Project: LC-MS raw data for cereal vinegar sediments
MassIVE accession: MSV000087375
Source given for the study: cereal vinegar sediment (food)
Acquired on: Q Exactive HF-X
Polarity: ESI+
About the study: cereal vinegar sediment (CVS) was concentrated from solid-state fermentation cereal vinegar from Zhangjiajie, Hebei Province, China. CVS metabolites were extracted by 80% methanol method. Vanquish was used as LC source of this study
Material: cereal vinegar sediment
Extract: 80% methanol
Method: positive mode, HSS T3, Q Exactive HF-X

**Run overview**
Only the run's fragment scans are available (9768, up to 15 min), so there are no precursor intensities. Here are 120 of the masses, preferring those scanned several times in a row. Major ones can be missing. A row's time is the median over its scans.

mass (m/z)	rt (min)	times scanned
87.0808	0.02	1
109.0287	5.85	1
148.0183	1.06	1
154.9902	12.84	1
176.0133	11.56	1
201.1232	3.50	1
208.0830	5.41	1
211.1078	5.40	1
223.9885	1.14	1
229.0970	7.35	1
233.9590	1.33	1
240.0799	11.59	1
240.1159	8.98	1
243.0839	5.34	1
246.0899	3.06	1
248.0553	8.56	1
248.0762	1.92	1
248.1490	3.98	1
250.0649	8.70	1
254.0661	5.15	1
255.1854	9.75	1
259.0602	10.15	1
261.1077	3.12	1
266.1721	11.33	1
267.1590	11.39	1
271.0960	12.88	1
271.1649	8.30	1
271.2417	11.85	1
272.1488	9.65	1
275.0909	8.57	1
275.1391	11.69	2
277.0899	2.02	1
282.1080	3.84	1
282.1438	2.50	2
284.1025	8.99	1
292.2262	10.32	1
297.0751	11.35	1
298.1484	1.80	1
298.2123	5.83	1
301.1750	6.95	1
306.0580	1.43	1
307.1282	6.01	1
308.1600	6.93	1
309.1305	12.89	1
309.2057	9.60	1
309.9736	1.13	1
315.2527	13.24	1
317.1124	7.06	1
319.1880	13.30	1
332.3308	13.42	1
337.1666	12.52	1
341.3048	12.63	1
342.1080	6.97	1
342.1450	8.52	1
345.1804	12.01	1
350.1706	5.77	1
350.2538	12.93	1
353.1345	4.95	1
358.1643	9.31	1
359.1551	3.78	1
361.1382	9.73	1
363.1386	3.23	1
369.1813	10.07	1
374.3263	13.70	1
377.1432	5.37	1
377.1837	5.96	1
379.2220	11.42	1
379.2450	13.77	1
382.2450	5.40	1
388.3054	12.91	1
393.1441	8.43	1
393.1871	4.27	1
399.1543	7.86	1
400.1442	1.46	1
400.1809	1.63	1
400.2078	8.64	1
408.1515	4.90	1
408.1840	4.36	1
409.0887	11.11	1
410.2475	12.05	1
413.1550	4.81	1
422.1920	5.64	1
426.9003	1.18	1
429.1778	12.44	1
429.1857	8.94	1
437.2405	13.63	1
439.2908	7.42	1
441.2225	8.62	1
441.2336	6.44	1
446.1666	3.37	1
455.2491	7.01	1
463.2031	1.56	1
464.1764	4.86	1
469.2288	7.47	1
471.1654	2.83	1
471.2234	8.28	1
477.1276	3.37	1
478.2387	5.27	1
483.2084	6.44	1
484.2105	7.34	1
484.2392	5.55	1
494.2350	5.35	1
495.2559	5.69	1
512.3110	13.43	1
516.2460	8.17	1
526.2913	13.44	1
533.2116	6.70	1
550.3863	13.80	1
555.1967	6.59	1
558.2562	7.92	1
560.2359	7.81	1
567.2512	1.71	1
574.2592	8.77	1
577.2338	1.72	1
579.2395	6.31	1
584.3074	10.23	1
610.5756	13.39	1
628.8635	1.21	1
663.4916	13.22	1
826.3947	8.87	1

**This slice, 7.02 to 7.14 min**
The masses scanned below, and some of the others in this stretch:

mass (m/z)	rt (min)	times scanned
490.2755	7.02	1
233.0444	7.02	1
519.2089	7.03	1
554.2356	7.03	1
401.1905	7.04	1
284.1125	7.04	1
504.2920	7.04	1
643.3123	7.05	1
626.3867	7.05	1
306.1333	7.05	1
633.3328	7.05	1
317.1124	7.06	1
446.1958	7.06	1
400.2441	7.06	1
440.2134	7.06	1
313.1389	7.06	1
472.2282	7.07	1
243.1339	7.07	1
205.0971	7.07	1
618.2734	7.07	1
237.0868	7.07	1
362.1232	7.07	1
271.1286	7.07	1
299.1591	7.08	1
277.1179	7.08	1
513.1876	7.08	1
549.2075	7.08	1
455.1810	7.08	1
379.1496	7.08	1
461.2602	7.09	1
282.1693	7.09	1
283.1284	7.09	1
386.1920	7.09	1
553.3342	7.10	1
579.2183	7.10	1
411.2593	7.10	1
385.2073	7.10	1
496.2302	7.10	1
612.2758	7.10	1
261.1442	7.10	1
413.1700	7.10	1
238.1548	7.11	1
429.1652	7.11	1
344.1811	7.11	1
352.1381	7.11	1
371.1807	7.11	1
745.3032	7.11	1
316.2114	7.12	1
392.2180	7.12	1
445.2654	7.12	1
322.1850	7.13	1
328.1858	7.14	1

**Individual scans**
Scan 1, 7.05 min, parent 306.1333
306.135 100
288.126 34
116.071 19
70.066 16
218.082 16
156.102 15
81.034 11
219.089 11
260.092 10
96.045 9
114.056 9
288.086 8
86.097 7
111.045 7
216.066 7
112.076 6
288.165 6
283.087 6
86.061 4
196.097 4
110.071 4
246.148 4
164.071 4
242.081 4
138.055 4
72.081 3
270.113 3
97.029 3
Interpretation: Composition C16H20NO5+; not identified further.
Assigned peaks: 70.066 C4H8N+; 72.081 C4H10N+; 81.034 C5H5O+; 86.061 C4H8NO+; 86.097 C5H12N+; 96.045 C5H6NO+; 97.029 C5H5O2+; 111.045 C6H7O2+; 112.076 C6H10NO+; 114.056 C5H8NO2+; 116.071 C5H10NO2+; 138.055 C7H8NO2+; 156.102 C8H14NO2+; 164.071 C9H10NO2+; 196.097 C10H14NO3+; 216.066 C12H10NO3+ loss of C4H10O2; 218.082 C12H12NO3+ loss of C4H8O2; 219.089 C12H13NO3+•; 270.113 C16H16NO3+ loss of 2 H2O; 306.135 precursor

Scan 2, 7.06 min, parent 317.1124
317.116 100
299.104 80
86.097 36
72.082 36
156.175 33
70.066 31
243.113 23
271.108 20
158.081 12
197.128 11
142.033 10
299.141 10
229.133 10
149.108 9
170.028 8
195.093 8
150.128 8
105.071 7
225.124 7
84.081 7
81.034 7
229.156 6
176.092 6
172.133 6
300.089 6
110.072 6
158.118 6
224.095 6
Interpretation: Tentative composition C16H17N2O5+. Another ion of the same compound would help confirm this.
Assigned peaks: 70.066 C4H8N+; 72.082 C4H10N+; 81.034 C5H5O+; 84.081 C5H10N+; 105.071 C8H9+; 149.108 C9H13N2+; 158.081 C7H12NO3+; 195.093 C13H11N2+; 243.113 C14H15N2O2+ loss of C2H2O3; 271.108 C15H15N2O3+ loss of CH2O2; 299.104 C16H15N2O4+ loss of H2O; 300.089 C16H14NO5+ loss of NH3; 317.116 precursor

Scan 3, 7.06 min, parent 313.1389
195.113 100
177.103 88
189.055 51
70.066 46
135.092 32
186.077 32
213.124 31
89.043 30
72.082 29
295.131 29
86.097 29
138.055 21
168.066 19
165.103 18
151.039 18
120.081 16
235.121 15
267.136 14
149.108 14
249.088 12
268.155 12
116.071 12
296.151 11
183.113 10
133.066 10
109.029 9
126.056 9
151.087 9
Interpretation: Tentative composition C14H21N2O6+.
Assigned peaks: 70.066 C4H8N+; 72.082 C4H10N+; 86.097 C5H12N+; 109.029 C6H5O2+; 116.071 C5H10NO2+; 120.081 C8H10N+; 126.056 C6H8NO2+; 133.066 C9H9O+; 135.092 C8H11N2+; 138.055 C7H8NO2+; 149.108 C9H13N2+; 151.039 C8H7O3+; 151.087 C8H11N2O+; 165.103 C9H13N2O+; 168.066 C8H10NO3+; 177.103 C10H13N2O+; 183.113 C9H15N2O2+; 186.077 C8H12NO4+; 189.055 C11H9O3+; 195.113 C10H15N2O2+; 213.124 C10H17N2O3+; 235.121 C13H17NO3+•; 249.088 C12H13N2O4+; 267.136 C13H19N2O4+ loss of CH2O2

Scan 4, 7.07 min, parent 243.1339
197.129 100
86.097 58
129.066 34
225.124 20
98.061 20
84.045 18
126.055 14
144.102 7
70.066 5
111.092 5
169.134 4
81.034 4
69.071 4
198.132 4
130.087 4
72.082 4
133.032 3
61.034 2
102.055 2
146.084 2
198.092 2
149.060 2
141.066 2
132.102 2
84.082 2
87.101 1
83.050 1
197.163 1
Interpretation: Composition C11H19N2O4+; not identified further. Likely class: Carboxylic acids and derivatives. Possibly formed in the source.
Assigned peaks: 69.071 C5H9+; 70.066 C4H8N+; 81.034 C5H5O+; 84.045 C4H6NO+; 86.097 C5H12N+; 98.061 C5H8NO+; 111.092 C6H11N2+; 126.055 C6H8NO2+; 129.066 C5H9N2O2+; 144.102 C7H14NO2+ loss of C4H5NO2; 169.134 C9H17N2O+ loss of C2H2O3; 197.129 C10H17N2O2+ loss of CH2O2; 225.124 C11H17N2O3+ loss of H2O

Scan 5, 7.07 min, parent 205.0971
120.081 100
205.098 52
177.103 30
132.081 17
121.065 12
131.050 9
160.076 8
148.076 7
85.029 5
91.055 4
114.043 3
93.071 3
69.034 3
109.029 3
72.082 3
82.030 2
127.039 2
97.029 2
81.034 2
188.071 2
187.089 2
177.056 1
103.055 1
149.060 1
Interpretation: Composition C11H13N2O2+; not identified further. Likely class: Carboxylic acids and derivatives.
Assigned peaks: 85.029 C4H5O2+; 120.081 C8H10N+ loss of C3H3NO2; 121.065 C8H9O+ loss of C3H4N2O; 131.050 C9H7O+ loss of C2H6N2O; 132.081 C9H10N+ loss of C2H3NO2; 148.076 C9H10NO+ loss of C2H3NO; 160.076 C10H10NO+ loss of CH3NO; 177.103 C10H13N2O+ loss of CO; 205.098 precursor

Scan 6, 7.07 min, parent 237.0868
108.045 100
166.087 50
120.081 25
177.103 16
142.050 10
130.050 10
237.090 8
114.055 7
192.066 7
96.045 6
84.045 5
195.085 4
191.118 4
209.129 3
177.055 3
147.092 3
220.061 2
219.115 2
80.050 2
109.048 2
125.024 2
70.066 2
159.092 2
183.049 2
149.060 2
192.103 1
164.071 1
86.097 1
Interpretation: Composition C11H13N2O4+; not identified further. Likely class: Carboxylic acids and derivatives.
Assigned peaks: 84.045 C4H6NO+; 96.045 C5H6NO+; 108.045 C6H6NO+; 114.055 C5H8NO2+; 120.081 C8H10N+; 130.050 C5H8NO3+; 142.050 C6H8NO3+ loss of C5H5NO; 166.087 C9H12NO2+ loss of C2HNO2; 192.066 C10H10NO3+ loss of CH3NO; 237.090 precursor

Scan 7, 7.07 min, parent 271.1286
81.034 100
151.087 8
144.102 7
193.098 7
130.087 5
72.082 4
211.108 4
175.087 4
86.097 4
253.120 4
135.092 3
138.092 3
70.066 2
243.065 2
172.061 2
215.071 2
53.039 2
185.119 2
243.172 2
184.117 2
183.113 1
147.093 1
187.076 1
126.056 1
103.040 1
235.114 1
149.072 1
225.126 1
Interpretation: Ion C12H19N2O5+, likely [M+H]+ of C12H18N2O5; structure open.
Assigned peaks: 72.082 C4H10N+; 81.034 C5H5O+; 130.087 C6H12NO2+; 144.102 C7H14NO2+; 151.087 C8H11N2O+; 193.098 C10H13N2O2+ loss of C2H6O3

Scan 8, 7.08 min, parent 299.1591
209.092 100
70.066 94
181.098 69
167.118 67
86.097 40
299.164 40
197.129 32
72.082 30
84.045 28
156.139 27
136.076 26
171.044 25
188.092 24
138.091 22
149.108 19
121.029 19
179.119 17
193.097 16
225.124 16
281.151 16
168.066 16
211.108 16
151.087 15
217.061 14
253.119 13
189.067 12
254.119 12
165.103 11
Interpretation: Composition C14H23N2O5+; not identified further. Possibly formed in the source.
Assigned peaks: 70.066 C4H8N+; 72.082 C4H10N+; 84.045 C4H6NO+; 86.097 C5H12N+; 121.029 C7H5O2+; 136.076 C8H10NO+; 138.091 C8H12NO+; 149.108 C9H13N2+; 151.087 C8H11N2O+; 156.139 C9H18NO+; 165.103 C9H13N2O+; 167.118 C9H15N2O+; 168.066 C8H10NO3+; 171.044 C11H7O2+; 179.119 C10H15N2O+; 181.098 C9H13N2O2+; 188.092 C8H14NO4+; 193.097 C10H13N2O2+; 197.129 C10H17N2O2+; 209.092 C10H13N2O3+ loss of C4H10O2; 211.108 C10H15N2O3+ loss of C4H8O2; 225.124 C11H17N2O3+ loss of C3H6O2; 253.119 C12H17N2O4+ loss of C2H6O; 281.151 C14H21N2O4+ loss of H2O; 299.164 precursor

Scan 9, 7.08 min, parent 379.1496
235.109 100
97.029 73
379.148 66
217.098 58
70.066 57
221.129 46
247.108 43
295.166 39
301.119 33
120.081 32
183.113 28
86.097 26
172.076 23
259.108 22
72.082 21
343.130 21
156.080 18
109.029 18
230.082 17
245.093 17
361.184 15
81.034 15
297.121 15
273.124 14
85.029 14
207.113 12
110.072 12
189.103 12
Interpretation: Reads as metal adduct ion.

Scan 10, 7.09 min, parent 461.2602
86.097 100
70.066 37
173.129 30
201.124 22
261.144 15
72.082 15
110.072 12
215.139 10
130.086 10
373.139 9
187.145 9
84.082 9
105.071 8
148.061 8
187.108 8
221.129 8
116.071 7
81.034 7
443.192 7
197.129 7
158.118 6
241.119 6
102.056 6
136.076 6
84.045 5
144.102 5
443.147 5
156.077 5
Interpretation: Ion C20H37N4O8+, likely [M+H]+ of C20H36N4O8; structure open.
Assigned peaks: 70.066 C4H8N+; 72.082 C4H10N+; 81.034 C5H5O+; 84.045 C4H6NO+; 84.082 C5H10N+; 86.097 C5H12N+; 102.056 C4H8NO2+; 105.071 C8H9+; 110.072 C5H8N3+; 116.071 C5H10NO2+; 130.086 C6H12NO2+; 136.076 C8H10NO+; 144.102 C7H14NO2+; 148.061 C5H10NO4+; 156.077 C6H10N3O2+; 158.118 C8H16NO2+; 173.129 C8H17N2O2+; 187.108 C8H15N2O3+; 187.145 C9H19N2O2+; 197.129 C10H17N2O2+; 201.124 C9H17N2O3+; 215.139 C10H19N2O3+; 221.129 C12H17N2O2+; 241.119 C11H17N2O4+

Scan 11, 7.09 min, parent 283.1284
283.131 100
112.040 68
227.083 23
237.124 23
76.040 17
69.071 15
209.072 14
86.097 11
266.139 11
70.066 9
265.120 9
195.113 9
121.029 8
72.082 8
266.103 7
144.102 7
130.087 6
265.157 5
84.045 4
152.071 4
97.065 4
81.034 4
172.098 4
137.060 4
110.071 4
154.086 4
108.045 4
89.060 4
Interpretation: Composition C13H19N2O5+; not identified further.
Assigned peaks: 69.071 C5H9+; 70.066 C4H8N+; 72.082 C4H10N+; 76.040 C2H6NO2+; 81.034 C5H5O+; 84.045 C4H6NO+; 86.097 C5H12N+; 89.060 C4H9O2+; 97.065 C6H9O+; 108.045 C6H6NO+; 112.040 C5H6NO2+; 121.029 C7H5O2+; 130.087 C6H12NO2+; 137.060 C8H9O2+; 144.102 C7H14NO2+; 152.071 C8H10NO2+; 154.086 C8H12NO2+; 172.098 C8H14NO3+; 195.113 C10H15N2O2+ loss of C3H4O3; 237.124 C12H17N2O3+ loss of CH2O2; 265.120 C13H17N2O4+ loss of H2O; 266.103 C13H16NO5+ loss of NH3; 283.131 precursor

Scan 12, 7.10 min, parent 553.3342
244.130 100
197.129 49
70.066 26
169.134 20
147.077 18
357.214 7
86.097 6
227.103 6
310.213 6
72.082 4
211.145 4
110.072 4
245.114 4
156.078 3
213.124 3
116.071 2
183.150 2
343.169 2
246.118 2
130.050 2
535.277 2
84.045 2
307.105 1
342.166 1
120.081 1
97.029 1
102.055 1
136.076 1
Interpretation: Ion C26H45N6O7+, likely [M+H]+ of C26H44N6O7; structure open. Likely class: Polypeptides.
Assigned peaks: 70.066 C4H8N+; 72.082 C4H10N+; 86.097 C5H12N+; 147.077 C5H11N2O3+; 169.134 C9H17N2O+; 197.129 C10H17N2O2+; 227.103 C10H15N2O4+; 244.130 C10H18N3O4+; 310.213 C16H28N3O3+; 357.214 C16H29N4O5+

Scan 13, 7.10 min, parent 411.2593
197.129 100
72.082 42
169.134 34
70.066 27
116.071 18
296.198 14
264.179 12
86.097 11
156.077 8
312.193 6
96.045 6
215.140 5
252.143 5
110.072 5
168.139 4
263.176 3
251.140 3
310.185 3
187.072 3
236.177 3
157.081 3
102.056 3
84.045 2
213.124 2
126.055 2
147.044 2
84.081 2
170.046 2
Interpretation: Ion C20H35N4O5+, likely [M+H]+ of C20H34N4O5; structure open. Likely class: Polypeptides.
Ranked candidates for C20H34N4O5 [M+H]+: 21% CC(C)C(N)C(=O)N1CCCC1C(=O)NC(C(=O)N1CCCC1C(=O)O)C(C)C (in silico); 4% Pro-Val-Val-Pro, CC(C)C(NC(=O)C1CCCN1)C(=O)NC(C(=O)N1CCCC1C(=O)O)C(C)C; 75% something else
Assigned peaks: 70.066 C4H8N+; 72.082 C4H10N+; 86.097 C5H12N+; 96.045 C5H6NO+; 110.072 C5H8N3+; 116.071 C5H10NO2+; 156.077 C6H10N3O2+; 168.139 C10H18NO+; 169.134 C9H17N2O+; 197.129 C10H17N2O2+; 215.140 C10H19N2O3+; 296.198 C15H26N3O3+; 312.193 C15H26N3O4+ loss of C5H9NO

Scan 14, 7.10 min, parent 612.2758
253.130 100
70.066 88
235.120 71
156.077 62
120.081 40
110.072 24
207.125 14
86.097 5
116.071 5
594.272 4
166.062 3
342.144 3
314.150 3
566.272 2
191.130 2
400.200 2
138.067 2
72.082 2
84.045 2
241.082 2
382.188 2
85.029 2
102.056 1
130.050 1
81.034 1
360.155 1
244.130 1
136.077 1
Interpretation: Ion C29H38N7O8+, likely [M+H]+ of C29H37N7O8; structure open.
Assigned peaks: 70.066 C4H8N+; 86.097 C5H12N+; 110.072 C5H8N3+; 116.071 C5H10NO2+; 120.081 C8H10N+; 156.077 C6H10N3O2+; 207.125 C10H15N4O+; 235.120 C11H15N4O2+

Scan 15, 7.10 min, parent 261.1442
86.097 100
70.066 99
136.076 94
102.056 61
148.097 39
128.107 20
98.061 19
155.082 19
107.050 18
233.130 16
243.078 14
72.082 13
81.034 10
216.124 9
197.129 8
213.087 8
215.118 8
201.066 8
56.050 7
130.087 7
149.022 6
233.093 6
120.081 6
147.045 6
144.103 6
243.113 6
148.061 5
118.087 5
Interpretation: Composition C11H21N2O5+; not identified further. Likely class: Carboxylic acids and derivatives. Possibly formed in the source.
Assigned peaks: 56.050 C3H6N+; 70.066 C4H8N+; 72.082 C4H10N+; 81.034 C5H5O+; 86.097 C5H12N+; 98.061 C5H8NO+; 102.056 C4H8NO2+; 107.050 C7H7O+; 118.087 C5H12NO2+; 120.081 C8H10N+; 128.107 C7H14NO+; 130.087 C6H12NO2+; 136.076 C8H10NO+; 144.103 C7H14NO2+; 147.045 C9H7O2+; 148.061 C5H10NO4+; 148.097 C6H14NO3+; 155.082 C7H11N2O2+; 197.129 C10H17N2O2+ loss of CH2O2 + H2O; 213.087 C9H13N2O4+; 216.124 C10H18NO4+ loss of CH3NO

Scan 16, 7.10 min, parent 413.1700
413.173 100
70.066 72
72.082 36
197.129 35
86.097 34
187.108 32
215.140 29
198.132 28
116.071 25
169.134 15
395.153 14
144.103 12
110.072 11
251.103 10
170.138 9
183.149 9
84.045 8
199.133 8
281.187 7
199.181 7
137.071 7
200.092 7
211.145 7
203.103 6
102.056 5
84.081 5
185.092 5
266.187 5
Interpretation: Tentative composition C22H25N2O6+. Another ion of the same compound would help confirm this.
Assigned peaks: 70.066 C4H8N+; 72.082 C4H10N+; 84.045 C4H6NO+; 84.081 C5H10N+; 86.097 C5H12N+; 102.056 C4H8NO2+; 116.071 C5H10NO2+; 137.071 C7H9N2O+; 144.103 C7H14NO2+; 169.134 C9H17N2O+; 183.149 C10H19N2O+; 185.092 C8H13N2O3+; 187.108 C8H15N2O3+; 197.129 C10H17N2O2+; 200.092 C9H14NO4+; 203.103 C8H15N2O4+; 211.145 C11H19N2O2+; 215.140 C10H19N2O3+; 251.103 C12H15N2O4+; 413.173 precursor

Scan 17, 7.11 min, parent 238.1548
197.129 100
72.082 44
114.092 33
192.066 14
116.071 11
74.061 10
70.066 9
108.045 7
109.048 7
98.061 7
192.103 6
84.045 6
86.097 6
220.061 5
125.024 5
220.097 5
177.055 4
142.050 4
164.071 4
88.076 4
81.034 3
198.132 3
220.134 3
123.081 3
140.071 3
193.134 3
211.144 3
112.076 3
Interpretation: Tentative composition C12H20N3O2+.
Assigned peaks: 70.066 C4H8N+; 72.082 C4H10N+; 74.061 C3H8NO+; 84.045 C4H6NO+; 86.097 C5H12N+; 98.061 C5H8NO+; 108.045 C6H6NO+; 114.092 C6H12NO+; 116.071 C5H10NO2+; 192.103 C11H14NO2+ loss of CH6N2; 197.129 C10H17N2O2+ loss of C2H3N

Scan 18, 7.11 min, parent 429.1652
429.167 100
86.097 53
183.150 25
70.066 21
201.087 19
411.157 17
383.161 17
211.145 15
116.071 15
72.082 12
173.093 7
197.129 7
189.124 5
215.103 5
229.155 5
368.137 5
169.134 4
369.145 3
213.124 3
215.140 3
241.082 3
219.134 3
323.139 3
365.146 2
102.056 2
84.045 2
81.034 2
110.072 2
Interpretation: Formula C22H24N2O7 ([M+H]+), rings plus double bonds: 12. No structure assigned.
Assigned peaks: 70.066 C4H8N+; 72.082 C4H10N+; 84.045 C4H6NO+; 86.097 C5H12N+; 102.056 C4H8NO2+; 116.071 C5H10NO2+; 169.134 C9H17N2O+; 173.093 C7H13N2O3+; 183.150 C10H19N2O+; 189.124 C8H17N2O3+; 197.129 C10H17N2O2+; 201.087 C8H13N2O4+; 211.145 C11H19N2O2+; 213.124 C10H17N2O3+; 215.103 C9H15N2O4+; 215.140 C10H19N2O3+; 241.082 C10H13N2O5+; 369.145 C20H21N2O5+ loss of C2H4O2; 383.161 C21H23N2O5+ loss of CH2O2; 411.157 C22H23N2O6+ loss of H2O; 429.167 precursor

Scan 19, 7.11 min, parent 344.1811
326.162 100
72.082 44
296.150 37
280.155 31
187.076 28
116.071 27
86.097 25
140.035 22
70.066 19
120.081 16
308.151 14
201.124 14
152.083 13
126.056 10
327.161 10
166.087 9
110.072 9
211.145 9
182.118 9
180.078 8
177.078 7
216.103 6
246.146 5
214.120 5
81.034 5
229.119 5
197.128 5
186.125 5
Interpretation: Tentative composition C15H26N3O6+.
Assigned peaks: 70.066 C4H8N+; 72.082 C4H10N+; 81.034 C5H5O+; 86.097 C5H12N+; 110.072 C5H8N3+; 116.071 C5H10NO2+; 120.081 C8H10N+; 126.056 C6H8NO2+; 140.035 C6H6NO3+; 152.083 C7H10N3O+; 166.087 C9H12NO2+; 180.078 C8H10N3O2+; 182.118 C10H16NO2+; 186.125 C8H16N3O2+; 187.076 C12H11O2+; 197.128 C10H17N2O2+; 201.124 C9H17N2O3+; 211.145 C11H19N2O2+; 214.120 C9H16N3O3+; 216.103 C13H14NO2+; 229.119 C10H17N2O4+; 246.146 C10H20N3O4+ loss of C5H6O2

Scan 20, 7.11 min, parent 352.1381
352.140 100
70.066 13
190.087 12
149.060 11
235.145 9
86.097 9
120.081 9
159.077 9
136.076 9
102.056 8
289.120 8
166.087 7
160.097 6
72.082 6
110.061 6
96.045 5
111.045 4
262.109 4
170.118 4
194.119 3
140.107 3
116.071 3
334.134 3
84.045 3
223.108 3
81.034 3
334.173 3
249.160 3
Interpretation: Tentative composition C17H22NO7+. A better scan would help confirm this.
Assigned peaks: 70.066 C4H8N+; 72.082 C4H10N+; 81.034 C5H5O+; 84.045 C4H6NO+; 86.097 C5H12N+; 96.045 C5H6NO+; 102.056 C4H8NO2+; 110.061 C6H8NO+; 111.045 C6H7O2+; 116.071 C5H10NO2+; 120.081 C8H10N+; 136.076 C8H10NO+; 140.107 C8H14NO+; 149.060 C9H9O2+; 160.097 C7H14NO3+; 166.087 C9H12NO2+; 170.118 C9H16NO2+; 190.087 C11H12NO2+; 194.119 C11H16NO2+; 262.109 C14H16NO4+ loss of C3H6O3; 352.140 precursor

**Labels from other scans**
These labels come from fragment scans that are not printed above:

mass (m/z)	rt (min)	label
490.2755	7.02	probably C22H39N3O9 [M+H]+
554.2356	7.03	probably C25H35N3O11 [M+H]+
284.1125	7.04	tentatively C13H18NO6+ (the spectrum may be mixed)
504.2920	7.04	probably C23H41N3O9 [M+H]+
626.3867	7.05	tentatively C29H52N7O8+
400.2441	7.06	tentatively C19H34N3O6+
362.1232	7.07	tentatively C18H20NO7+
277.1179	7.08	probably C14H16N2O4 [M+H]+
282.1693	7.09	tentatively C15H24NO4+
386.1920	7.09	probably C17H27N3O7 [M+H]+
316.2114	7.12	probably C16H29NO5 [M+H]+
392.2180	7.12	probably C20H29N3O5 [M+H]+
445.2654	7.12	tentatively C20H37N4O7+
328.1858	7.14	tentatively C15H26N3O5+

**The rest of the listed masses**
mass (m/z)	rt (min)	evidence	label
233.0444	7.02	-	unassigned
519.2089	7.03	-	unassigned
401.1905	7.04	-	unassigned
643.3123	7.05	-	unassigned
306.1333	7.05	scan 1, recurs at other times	C16H20NO5+ (perhaps background, or a peak's tail)
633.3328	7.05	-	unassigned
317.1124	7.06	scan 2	tentatively C16H17N2O5+
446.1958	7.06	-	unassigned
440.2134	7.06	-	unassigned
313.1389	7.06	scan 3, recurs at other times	tentatively C14H21N2O6+ (perhaps background, or a peak's tail)
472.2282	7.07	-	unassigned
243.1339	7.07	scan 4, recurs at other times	C11H19N2O4+ (perhaps background, or a peak's tail)
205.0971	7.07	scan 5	C11H13N2O2+
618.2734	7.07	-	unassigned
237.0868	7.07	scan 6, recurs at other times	C11H13N2O4+ (perhaps background, or a peak's tail)
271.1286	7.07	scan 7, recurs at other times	probably C12H18N2O5 [M+H]+ (perhaps background, or a peak's tail)
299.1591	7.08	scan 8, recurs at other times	probably C14H23N2O5+ (perhaps background, or a peak's tail)
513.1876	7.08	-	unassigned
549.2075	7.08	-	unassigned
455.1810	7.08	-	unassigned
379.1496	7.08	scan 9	probably a metal adduct ion
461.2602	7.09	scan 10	probably C20H36N4O8 [M+H]+
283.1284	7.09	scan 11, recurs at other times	C13H19N2O5+ (perhaps background, or a peak's tail)
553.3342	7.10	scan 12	probably C26H44N6O7 [M+H]+
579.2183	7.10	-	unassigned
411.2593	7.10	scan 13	probably C20H34N4O5 [M+H]+
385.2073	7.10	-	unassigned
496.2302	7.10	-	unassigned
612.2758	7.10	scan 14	probably C29H37N7O8 [M+H]+
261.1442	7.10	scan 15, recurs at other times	C11H21N2O5+ (perhaps background, or a peak's tail)
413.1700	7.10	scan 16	tentatively C22H25N2O6+
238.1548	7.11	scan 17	tentatively C12H20N3O2+
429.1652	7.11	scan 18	probably C22H24N2O7 [M+H]+
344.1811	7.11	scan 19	tentatively C15H26N3O6+
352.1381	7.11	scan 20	tentatively C17H22NO7+
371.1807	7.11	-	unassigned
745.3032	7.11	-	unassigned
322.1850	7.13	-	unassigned